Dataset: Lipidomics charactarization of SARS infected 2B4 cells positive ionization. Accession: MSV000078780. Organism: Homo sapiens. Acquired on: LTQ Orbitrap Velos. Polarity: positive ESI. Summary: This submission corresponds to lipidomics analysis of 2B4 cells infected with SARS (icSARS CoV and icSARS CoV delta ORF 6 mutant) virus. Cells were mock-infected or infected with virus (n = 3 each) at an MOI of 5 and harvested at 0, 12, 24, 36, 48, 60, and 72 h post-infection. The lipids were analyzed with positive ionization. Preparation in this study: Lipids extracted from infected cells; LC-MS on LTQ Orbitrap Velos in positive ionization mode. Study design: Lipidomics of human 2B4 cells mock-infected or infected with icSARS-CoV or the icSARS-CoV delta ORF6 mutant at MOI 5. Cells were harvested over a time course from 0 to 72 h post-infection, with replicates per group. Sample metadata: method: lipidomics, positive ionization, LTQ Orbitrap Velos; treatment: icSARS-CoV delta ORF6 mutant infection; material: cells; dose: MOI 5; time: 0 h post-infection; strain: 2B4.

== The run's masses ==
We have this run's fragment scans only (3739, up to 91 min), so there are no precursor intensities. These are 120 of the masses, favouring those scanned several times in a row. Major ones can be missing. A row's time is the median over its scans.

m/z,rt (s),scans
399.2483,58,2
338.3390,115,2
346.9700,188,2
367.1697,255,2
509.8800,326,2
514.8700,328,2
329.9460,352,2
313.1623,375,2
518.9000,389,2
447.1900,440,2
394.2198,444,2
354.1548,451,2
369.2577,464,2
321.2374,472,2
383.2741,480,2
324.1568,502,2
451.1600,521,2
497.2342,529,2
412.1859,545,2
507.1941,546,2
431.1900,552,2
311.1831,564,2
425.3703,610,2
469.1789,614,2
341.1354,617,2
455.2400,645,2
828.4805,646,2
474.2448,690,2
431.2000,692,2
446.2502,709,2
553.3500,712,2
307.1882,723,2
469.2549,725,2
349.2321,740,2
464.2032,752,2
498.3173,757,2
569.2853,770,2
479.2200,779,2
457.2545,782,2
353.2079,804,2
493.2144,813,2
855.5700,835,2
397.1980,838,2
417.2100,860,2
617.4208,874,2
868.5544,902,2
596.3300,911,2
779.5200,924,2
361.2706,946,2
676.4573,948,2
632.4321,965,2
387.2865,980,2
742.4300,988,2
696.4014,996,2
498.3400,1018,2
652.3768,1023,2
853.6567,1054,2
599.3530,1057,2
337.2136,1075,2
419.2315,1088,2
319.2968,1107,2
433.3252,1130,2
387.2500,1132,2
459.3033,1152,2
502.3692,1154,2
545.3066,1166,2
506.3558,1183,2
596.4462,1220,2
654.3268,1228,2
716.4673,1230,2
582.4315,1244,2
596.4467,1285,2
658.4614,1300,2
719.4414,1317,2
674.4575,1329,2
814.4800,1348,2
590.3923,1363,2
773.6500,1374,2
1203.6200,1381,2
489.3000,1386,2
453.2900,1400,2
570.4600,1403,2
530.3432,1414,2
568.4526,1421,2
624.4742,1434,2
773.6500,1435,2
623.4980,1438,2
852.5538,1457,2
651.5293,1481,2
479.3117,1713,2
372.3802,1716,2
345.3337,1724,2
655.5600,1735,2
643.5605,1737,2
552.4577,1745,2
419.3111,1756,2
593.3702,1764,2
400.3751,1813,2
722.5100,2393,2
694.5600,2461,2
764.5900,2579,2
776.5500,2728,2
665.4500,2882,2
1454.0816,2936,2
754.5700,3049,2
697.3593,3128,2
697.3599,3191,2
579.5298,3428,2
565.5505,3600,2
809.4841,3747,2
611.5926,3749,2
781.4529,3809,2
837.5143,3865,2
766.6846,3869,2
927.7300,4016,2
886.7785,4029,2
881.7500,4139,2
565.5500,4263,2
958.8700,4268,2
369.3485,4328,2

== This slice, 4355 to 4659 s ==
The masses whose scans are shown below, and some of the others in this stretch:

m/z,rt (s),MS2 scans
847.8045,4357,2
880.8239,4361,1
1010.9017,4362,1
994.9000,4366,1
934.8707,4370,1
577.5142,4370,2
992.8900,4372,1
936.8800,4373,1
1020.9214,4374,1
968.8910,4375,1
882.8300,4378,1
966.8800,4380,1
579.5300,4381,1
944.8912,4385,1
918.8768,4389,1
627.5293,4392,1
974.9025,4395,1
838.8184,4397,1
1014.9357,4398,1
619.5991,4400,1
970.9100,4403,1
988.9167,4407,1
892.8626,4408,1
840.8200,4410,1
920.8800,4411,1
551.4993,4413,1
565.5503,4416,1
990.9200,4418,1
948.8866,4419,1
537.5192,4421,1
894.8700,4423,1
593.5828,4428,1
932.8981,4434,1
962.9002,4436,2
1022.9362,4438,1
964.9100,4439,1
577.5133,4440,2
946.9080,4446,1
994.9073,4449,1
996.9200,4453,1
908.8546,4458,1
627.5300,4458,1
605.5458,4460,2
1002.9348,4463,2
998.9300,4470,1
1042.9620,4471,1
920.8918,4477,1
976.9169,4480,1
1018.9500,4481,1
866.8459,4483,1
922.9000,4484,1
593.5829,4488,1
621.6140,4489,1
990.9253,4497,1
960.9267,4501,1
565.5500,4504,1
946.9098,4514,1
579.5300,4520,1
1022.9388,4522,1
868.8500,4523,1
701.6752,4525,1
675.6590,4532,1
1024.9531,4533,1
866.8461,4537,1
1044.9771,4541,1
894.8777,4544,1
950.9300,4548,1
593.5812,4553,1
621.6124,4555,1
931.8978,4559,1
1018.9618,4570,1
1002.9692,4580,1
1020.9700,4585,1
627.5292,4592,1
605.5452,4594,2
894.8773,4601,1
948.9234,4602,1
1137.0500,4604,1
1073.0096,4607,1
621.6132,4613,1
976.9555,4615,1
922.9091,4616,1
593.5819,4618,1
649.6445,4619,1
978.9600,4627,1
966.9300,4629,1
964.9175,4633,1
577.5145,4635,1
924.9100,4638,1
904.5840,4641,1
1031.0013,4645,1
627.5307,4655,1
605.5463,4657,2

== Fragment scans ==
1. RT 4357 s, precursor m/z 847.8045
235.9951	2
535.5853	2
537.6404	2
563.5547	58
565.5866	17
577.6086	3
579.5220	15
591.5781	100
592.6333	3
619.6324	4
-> Tentative composition C55H107O5+. Some main peaks are unassigned, so the spectrum may be mixed.

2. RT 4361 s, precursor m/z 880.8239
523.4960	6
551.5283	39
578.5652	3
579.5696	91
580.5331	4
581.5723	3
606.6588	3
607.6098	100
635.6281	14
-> The ion is C55H110NO6+. This scan alone may not settle the call.

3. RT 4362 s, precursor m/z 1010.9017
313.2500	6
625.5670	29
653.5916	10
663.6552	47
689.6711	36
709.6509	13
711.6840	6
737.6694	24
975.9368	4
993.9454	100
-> Tentative composition C65H120NO6+.

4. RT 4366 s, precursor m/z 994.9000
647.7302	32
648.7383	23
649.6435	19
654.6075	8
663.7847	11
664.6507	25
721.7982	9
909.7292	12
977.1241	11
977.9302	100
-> Tentative composition C65H118NO5+. The selected precursor is its M+2 isotope peak.

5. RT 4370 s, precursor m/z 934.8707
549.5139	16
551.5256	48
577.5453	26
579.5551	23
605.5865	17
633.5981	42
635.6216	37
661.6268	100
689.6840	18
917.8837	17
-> Tentative composition C59H116NO6+.

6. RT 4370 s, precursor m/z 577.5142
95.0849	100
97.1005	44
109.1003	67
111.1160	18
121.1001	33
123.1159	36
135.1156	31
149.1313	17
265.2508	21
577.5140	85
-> The ion is C37H69O4+.
Fragment ions:
- 577.5140: precursor
- 265.2508: C18H33O+
- 149.1313: C11H17+
- 135.1156: C10H15+
- 123.1159: C9H15+
- 121.1001: C9H13+
- 111.1160: C8H15+
- 109.1003: C8H13+
- 97.1005: C7H13+
- 95.0849: C7H11+

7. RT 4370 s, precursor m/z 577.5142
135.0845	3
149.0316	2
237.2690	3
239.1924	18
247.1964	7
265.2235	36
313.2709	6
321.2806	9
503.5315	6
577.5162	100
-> The ion is C37H69O4+. This scan alone may not settle the call.

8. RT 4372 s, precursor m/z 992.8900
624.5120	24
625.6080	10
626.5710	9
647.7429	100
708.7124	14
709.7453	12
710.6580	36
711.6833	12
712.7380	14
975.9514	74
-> Tentative composition C65H118NO5+. This scan alone may not settle the call.

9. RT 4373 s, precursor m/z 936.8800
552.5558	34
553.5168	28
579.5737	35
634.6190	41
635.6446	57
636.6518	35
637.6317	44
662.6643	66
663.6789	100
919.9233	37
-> Tentative composition C59H116NO6+. The selected precursor is its M+2 isotope peak.

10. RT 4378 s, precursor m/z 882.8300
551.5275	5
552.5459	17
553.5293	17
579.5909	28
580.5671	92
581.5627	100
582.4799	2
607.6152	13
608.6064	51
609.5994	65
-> Tentative composition C55H110NO6+. The selected precursor is its M+2 isotope peak.

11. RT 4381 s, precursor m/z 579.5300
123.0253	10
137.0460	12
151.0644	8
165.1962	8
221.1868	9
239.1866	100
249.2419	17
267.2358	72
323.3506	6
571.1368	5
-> The ion is C37H71O4+. This scan alone may not settle the call.

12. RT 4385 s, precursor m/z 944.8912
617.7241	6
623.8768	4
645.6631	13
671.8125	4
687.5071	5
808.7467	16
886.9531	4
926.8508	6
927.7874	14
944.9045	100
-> Tentative composition C61H118NO5+. This scan alone may not settle the call.

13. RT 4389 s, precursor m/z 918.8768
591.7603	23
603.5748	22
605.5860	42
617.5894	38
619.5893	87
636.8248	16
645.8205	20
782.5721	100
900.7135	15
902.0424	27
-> Tentative composition C59H116NO5+.

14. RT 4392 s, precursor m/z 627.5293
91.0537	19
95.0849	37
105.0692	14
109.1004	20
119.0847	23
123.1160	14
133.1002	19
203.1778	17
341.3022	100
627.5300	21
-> C41H71O4+; most likely C41H72O5 as [M+H-H2O]+. No structure assigned.
Fragment ions:
- 627.5300: precursor
- 341.3022: C21H41O3+
- 203.1778: C15H23+
- 133.1002: C10H13+
- 123.1160: C9H15+
- 119.0847: C9H11+
- 109.1004: C8H13+
- 105.0692: C8H9+
- 95.0849: C7H11+
- 91.0537: C7H7+

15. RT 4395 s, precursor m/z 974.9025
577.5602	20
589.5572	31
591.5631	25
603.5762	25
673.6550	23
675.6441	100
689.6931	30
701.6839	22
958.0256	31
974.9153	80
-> Tentative composition C62H120NO6+.

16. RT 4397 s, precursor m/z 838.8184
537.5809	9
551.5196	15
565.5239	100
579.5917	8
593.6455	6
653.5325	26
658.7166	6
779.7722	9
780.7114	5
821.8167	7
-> Tentative composition C53H108NO5+. This scan alone may not settle the call. Some main peaks are unassigned, so the spectrum may be mixed.

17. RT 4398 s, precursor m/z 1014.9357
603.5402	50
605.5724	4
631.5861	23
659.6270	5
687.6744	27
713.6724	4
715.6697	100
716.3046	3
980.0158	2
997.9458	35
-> Tentative composition C65H124NO6+.

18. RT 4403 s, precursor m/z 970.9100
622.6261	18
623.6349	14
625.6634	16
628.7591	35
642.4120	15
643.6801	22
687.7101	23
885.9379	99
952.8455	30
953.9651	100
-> Tentative composition C63H120NO5+. This scan alone may not settle the call.

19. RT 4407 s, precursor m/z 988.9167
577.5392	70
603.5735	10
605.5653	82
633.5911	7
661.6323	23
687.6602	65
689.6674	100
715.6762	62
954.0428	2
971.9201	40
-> Tentative composition C63H122NO6+. This scan alone may not settle the call.
Fragment ions:
- 971.9201: C63H121NO5+•
- 715.6762: C44H91O6+
- 687.6602: C46H87O3+

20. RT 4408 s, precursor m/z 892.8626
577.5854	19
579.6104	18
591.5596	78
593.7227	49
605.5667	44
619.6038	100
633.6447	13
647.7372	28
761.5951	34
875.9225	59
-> Tentative composition C57H114NO5+.

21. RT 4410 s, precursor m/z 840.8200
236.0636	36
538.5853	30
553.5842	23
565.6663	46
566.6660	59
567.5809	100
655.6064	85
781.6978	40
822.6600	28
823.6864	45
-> Tentative composition C53H108NO5+. The selected precursor is its M+2 isotope peak.

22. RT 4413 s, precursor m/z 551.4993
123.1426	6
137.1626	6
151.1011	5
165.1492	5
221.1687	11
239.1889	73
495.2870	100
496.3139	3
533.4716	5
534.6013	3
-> The ion is C35H67O4+. This scan alone may not settle the call.

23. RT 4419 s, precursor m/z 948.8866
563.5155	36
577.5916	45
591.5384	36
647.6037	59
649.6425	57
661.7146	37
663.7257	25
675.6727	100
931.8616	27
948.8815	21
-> Tentative composition C60H118NO6+.

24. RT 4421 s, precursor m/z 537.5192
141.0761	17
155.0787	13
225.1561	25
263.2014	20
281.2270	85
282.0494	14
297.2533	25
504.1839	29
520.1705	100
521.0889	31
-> By mass alone: 141.0761 C5H9N4O+. No confident formula. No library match.

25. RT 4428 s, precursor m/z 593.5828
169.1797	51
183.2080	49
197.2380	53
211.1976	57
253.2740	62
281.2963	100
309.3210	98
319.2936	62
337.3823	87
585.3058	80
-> Tentative composition C39H77O3+. This scan alone may not settle the call. Some main peaks are unassigned, so the spectrum may be mixed.

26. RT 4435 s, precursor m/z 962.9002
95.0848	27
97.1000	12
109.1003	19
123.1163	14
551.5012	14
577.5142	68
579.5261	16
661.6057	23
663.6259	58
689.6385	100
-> [M+NH4]+ of TG 58:1, C61H116O6 (rule-based lipid annotation).
Fragment ions:
- 689.6385: C45H85O4+
- 663.6259: C43H83O4+
- 661.6057: C43H81O4+
- 577.5142: C37H69O4+
- 551.5012: C35H67O4+
- 123.1163: C9H15+
- 109.1003: C8H13+
- 97.1000: C7H13+
- 95.0848: C7H11+

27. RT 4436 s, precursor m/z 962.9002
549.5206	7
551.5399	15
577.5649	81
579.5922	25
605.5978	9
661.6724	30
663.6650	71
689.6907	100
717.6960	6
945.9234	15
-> Tentative composition C61H120NO6+.

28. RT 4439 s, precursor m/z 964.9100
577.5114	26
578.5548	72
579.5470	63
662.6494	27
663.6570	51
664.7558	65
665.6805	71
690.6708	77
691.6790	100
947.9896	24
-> Tentative composition C61H120NO6+. The selected precursor is its M+2 isotope peak.

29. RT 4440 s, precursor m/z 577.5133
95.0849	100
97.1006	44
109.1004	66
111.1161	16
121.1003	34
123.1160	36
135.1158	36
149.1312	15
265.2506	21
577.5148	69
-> The ion is C37H69O4+.
Fragment ions:
- 577.5148: precursor
- 265.2506: C18H33O+
- 149.1312: C11H17+
- 135.1158: C10H15+
- 123.1160: C9H15+
- 121.1003: C9H13+
- 111.1161: C8H15+
- 109.1004: C8H13+
- 97.1006: C7H13+
- 95.0849: C7H11+

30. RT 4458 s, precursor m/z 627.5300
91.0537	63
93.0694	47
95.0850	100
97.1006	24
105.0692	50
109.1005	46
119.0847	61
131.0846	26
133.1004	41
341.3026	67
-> C41H71O4+; most likely C41H72O5 as [M+H-H2O]+. No structure assigned. Likely class: Glycerolipids.
Fragment ions:
- 341.3026: C21H41O3+
- 133.1004: C10H13+
- 131.0846: C10H11+
- 119.0847: C9H11+
- 109.1005: C8H13+
- 105.0692: C8H9+
- 97.1006: C7H13+
- 95.0850: C7H11+
- 93.0694: C7H9+
- 91.0537: C7H7+

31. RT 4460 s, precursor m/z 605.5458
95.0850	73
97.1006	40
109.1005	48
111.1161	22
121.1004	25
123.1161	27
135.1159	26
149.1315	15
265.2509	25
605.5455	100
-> C39H73O4+; most likely C39H74O5 as [M+H-H2O]+. No structure assigned. Likely class: Glycerolipids.
Fragment ions:
- 605.5455: precursor
- 265.2509: C18H33O+
- 149.1315: C11H17+
- 135.1159: C10H15+
- 123.1161: C9H15+
- 121.1004: C9H13+
- 111.1161: C8H15+
- 109.1005: C8H13+
- 97.1006: C7H13+
- 95.0850: C7H11+

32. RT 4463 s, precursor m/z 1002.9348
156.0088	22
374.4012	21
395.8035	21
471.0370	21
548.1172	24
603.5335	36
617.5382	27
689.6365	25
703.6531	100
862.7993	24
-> Lipid: TG 61:2 (C64H120O6, [M+NH4]+).
Fragment ions:
- 703.6531: C46H87O4+
- 689.6365: C45H85O4+

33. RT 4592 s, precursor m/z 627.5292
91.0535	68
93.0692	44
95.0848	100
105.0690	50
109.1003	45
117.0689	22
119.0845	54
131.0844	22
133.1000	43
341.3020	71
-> C41H71O4+; most likely C41H72O5 as [M+H-H2O]+. No structure assigned.
Fragment ions:
- 341.3020: C21H41O3+
- 133.1000: C10H13+
- 131.0844: C10H11+
- 119.0845: C9H11+
- 117.0689: C9H9+
- 109.1003: C8H13+
- 105.0690: C8H9+
- 95.0848: C7H11+
- 93.0692: C7H9+
- 91.0535: C7H7+

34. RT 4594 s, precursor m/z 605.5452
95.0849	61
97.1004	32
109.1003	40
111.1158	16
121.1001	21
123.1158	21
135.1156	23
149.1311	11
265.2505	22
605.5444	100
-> C39H73O4+; most likely C39H74O5 as [M+H-H2O]+. No structure assigned.
Fragment ions:
- 605.5444: precursor
- 265.2505: C18H33O+
- 149.1311: C11H17+
- 135.1156: C10H15+
- 123.1158: C9H15+
- 121.1001: C9H13+
- 111.1158: C8H15+
- 109.1003: C8H13+
- 97.1004: C7H13+
- 95.0849: C7H11+

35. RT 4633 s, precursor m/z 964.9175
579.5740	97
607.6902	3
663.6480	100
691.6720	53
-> The ion is C61H122NO6+. This scan alone may not settle the call.

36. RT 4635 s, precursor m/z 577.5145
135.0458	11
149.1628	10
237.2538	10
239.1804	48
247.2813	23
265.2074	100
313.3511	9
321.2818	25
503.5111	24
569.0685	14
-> The ion is C37H69O4+. This scan alone may not settle the call.

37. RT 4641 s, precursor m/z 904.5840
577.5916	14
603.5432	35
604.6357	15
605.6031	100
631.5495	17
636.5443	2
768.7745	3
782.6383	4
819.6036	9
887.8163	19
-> Tentative composition C47H87NO13P+.

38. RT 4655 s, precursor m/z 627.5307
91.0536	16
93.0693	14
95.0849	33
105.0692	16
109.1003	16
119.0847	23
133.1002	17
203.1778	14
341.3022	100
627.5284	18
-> C41H71O4+; most likely C41H72O5 as [M+H-H2O]+. No structure assigned.
Fragment ions:
- 627.5284: precursor
- 341.3022: C21H41O3+
- 203.1778: C15H23+
- 133.1002: C10H13+
- 119.0847: C9H11+
- 109.1003: C8H13+
- 105.0692: C8H9+
- 95.0849: C7H11+
- 93.0693: C7H9+
- 91.0536: C7H7+

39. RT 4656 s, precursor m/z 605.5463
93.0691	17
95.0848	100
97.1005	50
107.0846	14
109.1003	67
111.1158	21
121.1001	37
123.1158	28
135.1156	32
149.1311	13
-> The ion is C39H73O4+.
Fragment ions:
- 149.1311: C11H17+
- 135.1156: C10H15+
- 123.1158: C9H15+
- 121.1001: C9H13+
- 111.1158: C8H15+
- 109.1003: C8H13+
- 107.0846: C8H11+
- 97.1005: C7H13+
- 95.0848: C7H11+
- 93.0691: C7H9+

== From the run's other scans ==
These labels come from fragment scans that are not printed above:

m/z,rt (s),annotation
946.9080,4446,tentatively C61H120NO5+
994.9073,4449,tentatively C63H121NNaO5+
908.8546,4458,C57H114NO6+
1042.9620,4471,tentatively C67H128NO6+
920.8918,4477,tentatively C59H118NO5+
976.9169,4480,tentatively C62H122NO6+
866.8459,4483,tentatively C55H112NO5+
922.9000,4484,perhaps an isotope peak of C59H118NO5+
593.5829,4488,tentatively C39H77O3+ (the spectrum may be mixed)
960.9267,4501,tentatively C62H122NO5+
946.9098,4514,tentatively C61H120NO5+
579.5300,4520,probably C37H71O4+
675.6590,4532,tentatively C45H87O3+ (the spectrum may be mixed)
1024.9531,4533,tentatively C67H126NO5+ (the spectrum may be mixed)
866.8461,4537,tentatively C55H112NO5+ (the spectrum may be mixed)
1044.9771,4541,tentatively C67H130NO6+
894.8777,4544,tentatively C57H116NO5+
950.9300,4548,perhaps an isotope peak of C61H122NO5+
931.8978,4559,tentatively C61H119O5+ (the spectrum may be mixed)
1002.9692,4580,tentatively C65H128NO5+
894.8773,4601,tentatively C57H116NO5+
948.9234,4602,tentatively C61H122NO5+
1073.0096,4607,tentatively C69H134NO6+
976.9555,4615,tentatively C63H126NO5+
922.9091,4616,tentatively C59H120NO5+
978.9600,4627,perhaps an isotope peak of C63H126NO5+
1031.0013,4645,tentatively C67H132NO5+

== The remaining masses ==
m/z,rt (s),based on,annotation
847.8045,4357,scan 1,tentatively C55H107O5+ (the spectrum may be mixed)
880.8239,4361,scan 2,probably C55H110NO6+
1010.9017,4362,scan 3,tentatively C65H120NO6+
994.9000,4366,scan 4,perhaps an isotope peak of C65H118NO5+
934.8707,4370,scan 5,tentatively C59H116NO6+
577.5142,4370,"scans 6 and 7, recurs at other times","C37H69O4+ (perhaps background, or a peak's tail)"
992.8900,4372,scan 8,tentatively C65H118NO5+
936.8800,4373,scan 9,perhaps an isotope peak of C59H116NO6+
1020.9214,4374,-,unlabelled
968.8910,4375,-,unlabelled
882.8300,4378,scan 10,perhaps an isotope peak of C55H110NO6+
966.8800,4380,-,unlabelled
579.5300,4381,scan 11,probably C37H71O4+
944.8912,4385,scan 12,tentatively C61H118NO5+
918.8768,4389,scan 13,tentatively C59H116NO5+
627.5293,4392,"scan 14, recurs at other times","probably C41H72O5 [M+H-H2O]+ (perhaps background, or a peak's tail)"
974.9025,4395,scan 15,tentatively C62H120NO6+
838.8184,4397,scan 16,tentatively C53H108NO5+ (the spectrum may be mixed)
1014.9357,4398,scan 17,tentatively C65H124NO6+
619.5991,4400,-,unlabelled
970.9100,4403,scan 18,tentatively C63H120NO5+
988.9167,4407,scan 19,tentatively C63H122NO6+
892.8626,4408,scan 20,tentatively C57H114NO5+
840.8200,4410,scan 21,perhaps an isotope peak of C53H108NO5+
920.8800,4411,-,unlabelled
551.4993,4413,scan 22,probably C35H67O4+
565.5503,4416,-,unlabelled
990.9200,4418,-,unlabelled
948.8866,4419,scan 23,tentatively C60H118NO6+
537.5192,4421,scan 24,unlabelled
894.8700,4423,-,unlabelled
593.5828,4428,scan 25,tentatively C39H77O3+ (the spectrum may be mixed)
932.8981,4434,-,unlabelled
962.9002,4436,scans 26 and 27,"TG 58:1, C61H116O6 [M+NH4]+"
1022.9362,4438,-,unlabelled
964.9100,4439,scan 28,perhaps an isotope peak of C61H120NO6+
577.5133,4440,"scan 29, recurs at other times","C37H69O4+ (perhaps background, or a peak's tail)"
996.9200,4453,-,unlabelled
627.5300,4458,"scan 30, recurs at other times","probably C41H72O5 [M+H-H2O]+ (perhaps background, or a peak's tail)"
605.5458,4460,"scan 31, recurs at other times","probably C39H74O5 [M+H-H2O]+ (perhaps background, or a peak's tail)"
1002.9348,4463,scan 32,"TG 61:2, C64H120O6 [M+NH4]+"
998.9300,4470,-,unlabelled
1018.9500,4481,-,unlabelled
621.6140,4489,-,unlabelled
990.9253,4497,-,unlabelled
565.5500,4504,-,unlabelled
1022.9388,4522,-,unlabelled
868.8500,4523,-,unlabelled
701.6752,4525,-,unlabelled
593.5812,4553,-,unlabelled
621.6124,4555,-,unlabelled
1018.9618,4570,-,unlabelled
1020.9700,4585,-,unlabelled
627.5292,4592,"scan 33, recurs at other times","probably C41H72O5 [M+H-H2O]+ (perhaps background, or a peak's tail)"
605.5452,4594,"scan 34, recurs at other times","probably C39H74O5 [M+H-H2O]+ (perhaps background, or a peak's tail)"
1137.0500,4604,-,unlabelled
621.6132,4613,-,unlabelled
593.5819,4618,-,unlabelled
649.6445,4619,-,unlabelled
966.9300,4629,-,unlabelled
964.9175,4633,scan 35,probably C61H122NO6+
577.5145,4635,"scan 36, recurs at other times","probably C37H69O4+ (perhaps background, or a peak's tail)"
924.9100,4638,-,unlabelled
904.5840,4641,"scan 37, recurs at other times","tentatively C47H87NO13P+ (perhaps background, or a peak's tail)"
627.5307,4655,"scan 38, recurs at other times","probably C41H72O5 [M+H-H2O]+ (perhaps background, or a peak's tail)"
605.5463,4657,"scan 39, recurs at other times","C39H73O4+ (perhaps background, or a peak's tail)"